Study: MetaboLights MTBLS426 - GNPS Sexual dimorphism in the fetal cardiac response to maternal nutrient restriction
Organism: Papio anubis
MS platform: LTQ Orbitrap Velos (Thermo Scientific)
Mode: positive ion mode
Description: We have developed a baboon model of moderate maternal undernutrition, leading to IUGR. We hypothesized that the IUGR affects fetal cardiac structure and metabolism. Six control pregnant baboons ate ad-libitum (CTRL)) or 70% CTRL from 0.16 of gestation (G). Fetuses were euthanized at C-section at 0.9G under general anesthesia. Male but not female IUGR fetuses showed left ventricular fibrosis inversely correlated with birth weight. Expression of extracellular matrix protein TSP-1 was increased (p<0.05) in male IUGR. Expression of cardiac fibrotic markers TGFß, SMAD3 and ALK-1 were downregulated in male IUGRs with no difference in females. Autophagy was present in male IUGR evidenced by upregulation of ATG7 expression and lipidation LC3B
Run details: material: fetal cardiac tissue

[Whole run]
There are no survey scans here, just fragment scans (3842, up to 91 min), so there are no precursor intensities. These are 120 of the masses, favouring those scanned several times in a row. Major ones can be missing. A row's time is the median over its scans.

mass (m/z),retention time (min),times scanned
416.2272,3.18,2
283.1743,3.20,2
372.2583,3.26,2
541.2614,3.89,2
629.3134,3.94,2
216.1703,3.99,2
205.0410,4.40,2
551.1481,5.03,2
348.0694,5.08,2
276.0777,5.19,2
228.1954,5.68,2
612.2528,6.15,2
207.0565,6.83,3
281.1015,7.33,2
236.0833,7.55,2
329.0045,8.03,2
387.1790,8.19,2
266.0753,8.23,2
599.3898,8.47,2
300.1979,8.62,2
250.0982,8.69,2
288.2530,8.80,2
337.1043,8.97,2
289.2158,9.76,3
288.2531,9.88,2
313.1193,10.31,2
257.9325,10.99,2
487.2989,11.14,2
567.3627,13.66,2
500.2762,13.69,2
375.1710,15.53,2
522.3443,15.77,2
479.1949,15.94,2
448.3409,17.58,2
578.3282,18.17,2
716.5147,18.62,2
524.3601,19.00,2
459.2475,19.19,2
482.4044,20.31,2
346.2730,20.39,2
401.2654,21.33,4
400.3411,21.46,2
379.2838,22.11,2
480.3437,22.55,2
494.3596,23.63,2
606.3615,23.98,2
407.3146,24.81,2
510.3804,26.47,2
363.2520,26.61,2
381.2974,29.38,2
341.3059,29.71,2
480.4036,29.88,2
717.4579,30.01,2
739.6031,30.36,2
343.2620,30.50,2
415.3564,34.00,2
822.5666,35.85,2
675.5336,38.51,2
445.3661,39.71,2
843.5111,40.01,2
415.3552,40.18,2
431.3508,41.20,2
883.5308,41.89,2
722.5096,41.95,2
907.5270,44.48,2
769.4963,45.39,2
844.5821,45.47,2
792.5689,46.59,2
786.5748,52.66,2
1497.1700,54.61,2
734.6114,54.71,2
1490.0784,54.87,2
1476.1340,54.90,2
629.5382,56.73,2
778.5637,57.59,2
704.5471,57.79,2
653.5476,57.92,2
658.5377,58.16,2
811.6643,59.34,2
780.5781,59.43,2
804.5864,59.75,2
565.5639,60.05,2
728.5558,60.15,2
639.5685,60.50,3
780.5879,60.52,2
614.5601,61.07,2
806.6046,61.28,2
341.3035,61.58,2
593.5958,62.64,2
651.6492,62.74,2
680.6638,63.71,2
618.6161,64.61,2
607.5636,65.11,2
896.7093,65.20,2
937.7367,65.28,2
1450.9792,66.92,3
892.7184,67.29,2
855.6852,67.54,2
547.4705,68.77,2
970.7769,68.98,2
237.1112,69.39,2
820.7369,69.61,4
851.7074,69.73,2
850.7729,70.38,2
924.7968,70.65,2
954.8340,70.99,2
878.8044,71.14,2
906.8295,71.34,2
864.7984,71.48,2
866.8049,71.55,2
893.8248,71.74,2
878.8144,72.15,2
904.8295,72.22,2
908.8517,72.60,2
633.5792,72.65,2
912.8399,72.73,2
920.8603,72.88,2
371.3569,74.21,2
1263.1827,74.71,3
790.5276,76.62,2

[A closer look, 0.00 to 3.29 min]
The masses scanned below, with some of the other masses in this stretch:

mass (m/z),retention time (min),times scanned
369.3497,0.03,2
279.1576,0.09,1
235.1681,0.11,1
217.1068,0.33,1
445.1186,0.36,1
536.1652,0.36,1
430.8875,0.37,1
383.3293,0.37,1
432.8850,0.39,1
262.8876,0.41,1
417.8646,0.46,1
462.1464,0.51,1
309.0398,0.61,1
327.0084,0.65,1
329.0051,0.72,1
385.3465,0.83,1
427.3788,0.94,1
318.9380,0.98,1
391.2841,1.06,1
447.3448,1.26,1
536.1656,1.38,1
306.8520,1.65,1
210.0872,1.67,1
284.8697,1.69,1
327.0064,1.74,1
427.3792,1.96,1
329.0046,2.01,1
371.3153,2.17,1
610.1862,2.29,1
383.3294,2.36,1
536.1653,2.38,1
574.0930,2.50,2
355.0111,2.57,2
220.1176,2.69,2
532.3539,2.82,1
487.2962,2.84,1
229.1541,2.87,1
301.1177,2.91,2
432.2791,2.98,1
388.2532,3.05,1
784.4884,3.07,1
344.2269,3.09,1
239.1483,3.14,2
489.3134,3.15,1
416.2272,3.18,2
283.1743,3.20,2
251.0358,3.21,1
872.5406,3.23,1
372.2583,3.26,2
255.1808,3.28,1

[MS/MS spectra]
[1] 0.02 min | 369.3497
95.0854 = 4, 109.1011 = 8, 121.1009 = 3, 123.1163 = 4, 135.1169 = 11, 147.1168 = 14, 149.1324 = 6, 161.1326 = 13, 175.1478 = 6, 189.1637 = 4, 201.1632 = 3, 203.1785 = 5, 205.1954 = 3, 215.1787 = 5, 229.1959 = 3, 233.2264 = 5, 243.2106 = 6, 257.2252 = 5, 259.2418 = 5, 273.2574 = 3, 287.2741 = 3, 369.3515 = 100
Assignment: Ion formula C27H45+; adduct and structure open. Likely class: Steroids and steroid derivatives.
Peak formulas, by exact mass: 95.0854 C7H11+; 109.1011 C8H13+; 121.1009 C9H13+; 123.1163 C9H15+; 135.1169 C10H15+; 147.1168 C11H15+; 149.1324 C11H17+; 161.1326 C12H17+; 175.1478 C13H19+; 189.1637 C14H21+; 201.1632 C15H21+; 203.1785 C15H23+; 205.1954 C15H25+; 215.1787 C16H23+; 229.1959 C17H25+; 233.2264 C17H29+; 243.2106 C18H27+; 257.2252 C19H29+; 259.2418 C19H31+; 273.2574 C20H33+ (C7H12 lost); 287.2741 C21H35+ (C6H10 lost); 369.3515 C27H45+ (precursor)

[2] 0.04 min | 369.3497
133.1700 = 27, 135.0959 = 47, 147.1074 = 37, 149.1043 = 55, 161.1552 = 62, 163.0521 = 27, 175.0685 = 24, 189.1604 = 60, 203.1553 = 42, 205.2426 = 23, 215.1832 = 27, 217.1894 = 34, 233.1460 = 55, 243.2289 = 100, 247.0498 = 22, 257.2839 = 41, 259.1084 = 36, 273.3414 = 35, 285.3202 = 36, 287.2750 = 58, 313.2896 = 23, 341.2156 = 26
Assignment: Ion formula C27H45+; adduct and structure open. This scan alone may not settle the call. Much of the strong signal is not assigned to this ion.

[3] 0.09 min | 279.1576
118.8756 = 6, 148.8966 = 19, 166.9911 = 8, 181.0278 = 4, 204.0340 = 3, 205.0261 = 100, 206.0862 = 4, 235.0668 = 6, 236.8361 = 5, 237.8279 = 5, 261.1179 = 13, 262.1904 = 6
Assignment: Ion formula C16H23O4+; adduct and structure open. This scan alone may not settle the call. Much of the strong signal is not assigned to this ion.

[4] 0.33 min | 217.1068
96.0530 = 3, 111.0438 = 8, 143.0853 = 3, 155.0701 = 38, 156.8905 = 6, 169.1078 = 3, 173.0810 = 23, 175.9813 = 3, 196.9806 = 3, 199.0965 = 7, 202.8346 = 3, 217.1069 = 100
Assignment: Ion formula probably C10H17O5+. The call may need more than this one scan.
Peak formulas, by exact mass: 111.0438 C6H7O2+; 155.0701 C8H11O3+ (C2H6O2 lost); 173.0810 C8H13O4+ (C2H4O lost); 199.0965 C10H15O4+ (H2O lost); 217.1069 C10H17O5+ (precursor)
Ranked candidates: bis(2-hydroxyethyl) hexanedioate, O=C(CCCCC(=O)OCCO)OCCO as [M+H-H2O]+: 9%; Lactone G (AA-DEG), O=C1CCCCC(=O)OCCOCCO1 as [M+H]+: 9%; 6-[2-(2-hydroxyethoxy)ethoxy]-6-oxohexanoic acid, O=C(O)CCCCC(=O)OCCOCCO as [M+H-H2O]+: 6%; not listed: 76%

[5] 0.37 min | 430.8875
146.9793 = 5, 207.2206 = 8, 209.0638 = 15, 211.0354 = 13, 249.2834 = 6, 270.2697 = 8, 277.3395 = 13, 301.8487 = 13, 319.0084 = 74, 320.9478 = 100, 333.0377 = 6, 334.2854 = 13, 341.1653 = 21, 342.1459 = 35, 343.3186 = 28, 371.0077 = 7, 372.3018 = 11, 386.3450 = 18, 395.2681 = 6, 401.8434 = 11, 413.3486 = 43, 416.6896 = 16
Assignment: Likely inorganic or metal-containing ion. This scan alone may not settle the call.

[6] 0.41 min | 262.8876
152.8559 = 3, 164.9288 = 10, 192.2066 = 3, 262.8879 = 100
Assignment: Likely inorganic or metal-containing ion. This scan alone may not settle the call.

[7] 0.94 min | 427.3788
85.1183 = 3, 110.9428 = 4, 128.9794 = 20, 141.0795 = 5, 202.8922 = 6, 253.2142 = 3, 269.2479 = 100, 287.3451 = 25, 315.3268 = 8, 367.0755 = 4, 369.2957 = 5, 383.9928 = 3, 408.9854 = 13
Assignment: Candidate ion formulas, none certain: C26H51O4+ 0.08.

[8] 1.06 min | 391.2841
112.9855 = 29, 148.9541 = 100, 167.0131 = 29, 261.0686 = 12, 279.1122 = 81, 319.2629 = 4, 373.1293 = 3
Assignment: Ion formula probably C24H39O4+. This scan alone may not settle the call. Much of the strong signal is not assigned to this ion.

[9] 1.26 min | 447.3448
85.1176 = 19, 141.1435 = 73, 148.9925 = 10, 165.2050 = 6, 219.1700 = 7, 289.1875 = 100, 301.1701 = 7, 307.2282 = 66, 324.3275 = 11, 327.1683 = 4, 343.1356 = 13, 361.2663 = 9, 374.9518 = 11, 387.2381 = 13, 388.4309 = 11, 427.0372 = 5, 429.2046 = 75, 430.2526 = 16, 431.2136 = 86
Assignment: Ion formula probably C28H47O4+. This scan alone may not settle the call. Much of the strong signal is not assigned to this ion.

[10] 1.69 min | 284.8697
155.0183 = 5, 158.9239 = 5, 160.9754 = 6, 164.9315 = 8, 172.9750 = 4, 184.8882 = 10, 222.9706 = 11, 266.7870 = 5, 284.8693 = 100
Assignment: Likely inorganic or metal-containing ion.

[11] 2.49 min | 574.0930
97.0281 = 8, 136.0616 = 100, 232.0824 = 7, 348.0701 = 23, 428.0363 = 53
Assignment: Likely formula C16H25N5O14P2 ([M+H]+, ion C16H26N5O14P2+). Likely class: Purine nucleotides.
Peak formulas, by exact mass: 97.0281 C5H5O2+; 136.0616 C5H6N5+; 428.0363 C10H16N5O10P2+
Ranked candidates for C16H25N5O14P2 [M+H]+: CC1OC(OP(=O)(O)OP(=O)(O)OCC2OC(n3cnc4c(N)ncnc43)C(O)C2O)C(O)C(O)C1O: 27%; CC(OP(=O)(OCC1OC(n2cnc3c(N)ncnc32)C(O)C1O)OP(=O)(O)O)C(O)C(O)C(O)C=O: 5%; not listed: 68%

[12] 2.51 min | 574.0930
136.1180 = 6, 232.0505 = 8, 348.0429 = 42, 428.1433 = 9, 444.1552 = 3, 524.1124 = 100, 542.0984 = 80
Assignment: Ion formula C16H26N5O14P2+; adduct and structure open. This scan alone may not settle the call. Much of the strong signal is not assigned to this ion.

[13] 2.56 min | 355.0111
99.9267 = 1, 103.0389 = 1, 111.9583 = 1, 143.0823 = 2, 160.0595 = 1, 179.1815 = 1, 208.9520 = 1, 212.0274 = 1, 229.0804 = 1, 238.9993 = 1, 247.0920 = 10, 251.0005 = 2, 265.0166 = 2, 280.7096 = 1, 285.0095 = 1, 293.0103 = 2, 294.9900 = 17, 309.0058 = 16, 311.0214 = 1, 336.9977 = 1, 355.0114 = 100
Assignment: Neutral losses: CH2O2 to 309.0058, C2H4O2 to 294.9900. Small ions: 103.0389 C4H7O3+.

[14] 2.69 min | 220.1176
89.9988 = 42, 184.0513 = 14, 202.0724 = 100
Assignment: Ion formula C9H18NO5+; adduct and structure open. This scan alone may not settle the call. Much of the strong signal is not assigned to this ion.

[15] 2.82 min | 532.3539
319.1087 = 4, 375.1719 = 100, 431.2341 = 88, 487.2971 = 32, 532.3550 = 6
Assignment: Neutral losses: C2H7N to 487.2971. Candidate ion formulas, none certain: C31H51NO4P+ 0.24.

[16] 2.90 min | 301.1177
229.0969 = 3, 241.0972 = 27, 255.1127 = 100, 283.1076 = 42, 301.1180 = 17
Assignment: Likely formula C16H16N2O4 ([M+H]+, ion C16H17N2O4+).
Peak formulas, by exact mass: 241.0972 C14H13N2O2+ (C2H4O2 lost); 255.1127 C15H15N2O2+ (CH2O2 lost); 283.1076 C16H15N2O3+ (H2O lost); 301.1180 C16H17N2O4+ (precursor)
Ranked candidates for C16H16N2O4 [M+H]+: C=CC1=C(C)C(=CC2=C(C)C(=CCC(=O)O)C(=O)N2)NC1=O (in silico): 5%; C=CC1=C(C)C(=O)NC1=CC1=C(C)C(=CCC(=O)O)C(=O)N1 (in silico): 5%; not listed: 90%

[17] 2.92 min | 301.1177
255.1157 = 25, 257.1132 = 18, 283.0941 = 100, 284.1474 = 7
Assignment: Ion formula C16H17N2O4+; adduct and structure open. This scan alone may not settle the call. Much of the strong signal is not assigned to this ion.

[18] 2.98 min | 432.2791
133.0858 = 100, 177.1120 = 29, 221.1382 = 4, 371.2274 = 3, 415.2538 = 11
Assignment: Tentatively Nonaethylene glycol, OCCOCCOCCOCCOCCOCCOCCOCCOCCO (C18H38O10, [M+NH4]+). Likely class: Organooxygen compounds.
Peak formulas, by exact mass: 133.0858 C6H13O3+; 177.1120 C8H17O4+; 221.1382 C10H21O5+; 415.2538 C18H39O10+ (NH3 lost)
Ranked candidates for C18H38O10 [M+NH4]+: Nonaethylene glycol, OCCOCCOCCOCCOCCOCCOCCOCCOCCO: 69%; not listed: 31%

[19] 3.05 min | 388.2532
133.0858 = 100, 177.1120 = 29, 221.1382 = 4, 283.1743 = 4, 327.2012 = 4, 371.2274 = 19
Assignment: Tentatively Octaethylene glycol, OCCOCCOCCOCCOCCOCCOCCOCCO (C16H34O9, [M+NH4]+).
Peak formulas, by exact mass: 133.0858 C6H13O3+; 177.1120 C8H17O4+; 327.2012 C14H31O8+ (C2H7NO lost); 371.2274 C16H35O9+ (NH3 lost)
Ranked candidates for C16H34O9 [M+NH4]+: Octaethylene glycol, OCCOCCOCCOCCOCCOCCOCCOCCO: 69%; not listed: 31%

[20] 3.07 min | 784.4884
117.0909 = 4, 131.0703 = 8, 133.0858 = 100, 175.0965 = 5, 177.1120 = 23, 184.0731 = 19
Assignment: Tentatively HO-PEG17-OH, OCCOCCOCCOCCOCCOCCOCCOCCOCCOCCOCCOCCOCCOCCOCCOCCOCCO (C34H70O18, [M+NH4]+). Likely class: Organooxygen compounds.
Peak formulas, by exact mass: 131.0703 C6H11O3+; 133.0858 C6H13O3+; 175.0965 C8H15O4+; 177.1120 C8H17O4+
Ranked candidates for C34H70O18 [M+NH4]+: HO-PEG17-OH, OCCOCCOCCOCCOCCOCCOCCOCCOCCOCCOCCOCCOCCOCCOCCOCCOCCO: 56%; not listed: 44%

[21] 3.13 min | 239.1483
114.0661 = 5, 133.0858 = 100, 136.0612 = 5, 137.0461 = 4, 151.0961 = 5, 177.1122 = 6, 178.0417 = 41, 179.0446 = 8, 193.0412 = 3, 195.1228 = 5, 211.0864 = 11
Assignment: Tentatively pentaethylene glycol, OCCOCCOCCOCCOCCO or a related isomer (C10H22O6, [M+H]+).
Peak formulas, by exact mass: 133.0858 C6H13O3+; 151.0961 C6H15O4+ (C4H8O2 lost); 177.1122 C8H17O4+ (C2H6O2 lost); 195.1228 C8H19O5+ (C2H4O lost)
Ranked candidates for C10H22O6 [M+H]+: pentaethylene glycol, OCCOCCOCCOCCOCCO: 45%; not listed: 55%

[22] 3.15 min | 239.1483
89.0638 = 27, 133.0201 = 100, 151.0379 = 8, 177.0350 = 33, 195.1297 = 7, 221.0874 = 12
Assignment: Ion formula C10H23O6+; adduct and structure open. This scan alone may not settle the call. Much of the strong signal is not assigned to this ion.

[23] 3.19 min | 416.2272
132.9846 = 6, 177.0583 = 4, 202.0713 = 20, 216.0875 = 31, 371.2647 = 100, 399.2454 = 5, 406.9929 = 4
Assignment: Ion formula C20H34NO8+; adduct and structure open. This scan alone may not settle the call. Much of the strong signal is not assigned to this ion.

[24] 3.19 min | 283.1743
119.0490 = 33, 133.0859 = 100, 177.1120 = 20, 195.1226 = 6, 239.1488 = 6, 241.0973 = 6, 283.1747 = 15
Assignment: [M+H]+ of C12H26O7, probably Hexaethylene glycol, OCCOCCOCCOCCOCCOCCO. Likely class: Organooxygen compounds.
Peak formulas, by exact mass: 119.0490 C8H7O+; 133.0859 C6H13O3+ (*CCOCCOCCO); 177.1120 C8H17O4+ (*CCOCCOCCOCCO); 195.1226 C8H19O5+ (*OCCOCCOCCOCCO); 239.1488 C10H23O6+ (C2H4O lost); 283.1747 C12H27O7+ (precursor)
Ranked candidates for C12H26O7 [M+H]+: Hexaethylene glycol, OCCOCCOCCOCCOCCOCCO: 82%; not listed: 18%

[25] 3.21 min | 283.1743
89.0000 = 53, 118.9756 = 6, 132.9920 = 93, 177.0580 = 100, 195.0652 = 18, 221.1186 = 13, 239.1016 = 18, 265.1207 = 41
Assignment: Ion formula C12H27O7+; adduct and structure open. This scan alone may not settle the call. Much of the strong signal is not assigned to this ion.

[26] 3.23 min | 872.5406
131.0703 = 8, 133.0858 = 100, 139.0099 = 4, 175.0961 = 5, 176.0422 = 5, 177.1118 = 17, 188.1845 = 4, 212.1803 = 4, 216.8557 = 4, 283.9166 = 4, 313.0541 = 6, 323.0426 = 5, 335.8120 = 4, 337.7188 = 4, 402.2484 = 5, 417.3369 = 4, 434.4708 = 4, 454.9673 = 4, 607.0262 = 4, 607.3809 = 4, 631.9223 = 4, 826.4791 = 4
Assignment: Likely formula C38H78O20 ([M+NH4]+, ion C38H82NO20+).
Peak formulas, by exact mass: 131.0703 C6H11O3+; 133.0858 C6H13O3+; 175.0961 C8H15O4+; 177.1118 C8H17O4+; 313.0541 C13H13O9+; 402.2484 C20H36NO7+
Ranked candidates for C38H78O20 [M+NH4]+: OCCOCCOCCOCCOCCOCCOCCOCCOCCOCCOCCOCCOCCOCCOCCOCCOCCOCCOCCO: 47%; not listed: 53%

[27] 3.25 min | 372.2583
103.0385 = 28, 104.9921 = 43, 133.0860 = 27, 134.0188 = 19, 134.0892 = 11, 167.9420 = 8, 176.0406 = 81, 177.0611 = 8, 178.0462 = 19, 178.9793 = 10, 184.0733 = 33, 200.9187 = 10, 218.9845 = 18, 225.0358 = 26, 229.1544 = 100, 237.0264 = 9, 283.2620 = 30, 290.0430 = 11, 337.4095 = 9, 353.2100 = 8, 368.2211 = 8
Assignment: Small ions: 133.0860 C6H13O3+, 103.0385 C4H7O3+.

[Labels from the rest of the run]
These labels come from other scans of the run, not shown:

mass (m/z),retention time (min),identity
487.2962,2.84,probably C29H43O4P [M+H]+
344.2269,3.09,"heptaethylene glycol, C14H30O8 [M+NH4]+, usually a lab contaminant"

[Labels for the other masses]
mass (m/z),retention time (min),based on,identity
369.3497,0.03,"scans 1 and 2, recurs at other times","C27H45+ (perhaps background, or a peak's tail)"
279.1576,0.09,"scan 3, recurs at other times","probably C16H23O4+ (the spectrum may be mixed) (perhaps background, or a peak's tail)"
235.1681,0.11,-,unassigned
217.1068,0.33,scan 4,tentatively C10H17O5+
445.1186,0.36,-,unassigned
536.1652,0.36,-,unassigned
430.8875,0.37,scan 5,probably an inorganic or metal-containing ion
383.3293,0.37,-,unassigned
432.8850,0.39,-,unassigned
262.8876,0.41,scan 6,probably an inorganic or metal-containing ion
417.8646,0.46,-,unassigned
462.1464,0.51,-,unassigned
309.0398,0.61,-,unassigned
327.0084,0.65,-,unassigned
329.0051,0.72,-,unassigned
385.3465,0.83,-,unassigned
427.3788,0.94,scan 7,unassigned
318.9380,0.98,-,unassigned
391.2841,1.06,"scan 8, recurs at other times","tentatively C24H39O4+ (the spectrum may be mixed) (perhaps background, or a peak's tail)"
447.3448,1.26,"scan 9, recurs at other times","tentatively C28H47O4+ (the spectrum may be mixed) (perhaps background, or a peak's tail)"
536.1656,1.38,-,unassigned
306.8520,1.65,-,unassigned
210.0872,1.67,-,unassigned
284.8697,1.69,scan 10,probably an inorganic or metal-containing ion
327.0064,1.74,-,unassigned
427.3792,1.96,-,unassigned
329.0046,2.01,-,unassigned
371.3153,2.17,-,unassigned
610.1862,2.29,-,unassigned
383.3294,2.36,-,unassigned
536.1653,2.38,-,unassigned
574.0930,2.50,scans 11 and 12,probably C16H25N5O14P2 [M+H]+
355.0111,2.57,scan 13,unassigned
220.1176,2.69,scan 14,probably C9H18NO5+ (the spectrum may be mixed)
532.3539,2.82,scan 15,unassigned
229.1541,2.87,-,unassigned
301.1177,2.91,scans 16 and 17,probably C16H16N2O4 [M+H]+
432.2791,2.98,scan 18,"tentatively Nonaethylene glycol, C18H38O10 [M+NH4]+, usually a lab contaminant"
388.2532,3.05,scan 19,"tentatively Octaethylene glycol, C16H34O9 [M+NH4]+, usually a lab contaminant"
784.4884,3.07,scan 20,"tentatively HO-PEG17-OH, C34H70O18 [M+NH4]+, usually a lab contaminant"
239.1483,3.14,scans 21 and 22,"tentatively pentaethylene glycol or an isomer, C10H22O6 [M+H]+, usually a lab contaminant"
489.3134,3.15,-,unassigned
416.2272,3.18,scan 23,probably C20H34NO8+ (the spectrum may be mixed)
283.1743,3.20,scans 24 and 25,"likely Hexaethylene glycol, C12H26O7 [M+H]+, usually a lab contaminant"
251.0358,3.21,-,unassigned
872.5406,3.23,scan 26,probably C38H78O20 [M+NH4]+
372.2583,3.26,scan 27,unassigned
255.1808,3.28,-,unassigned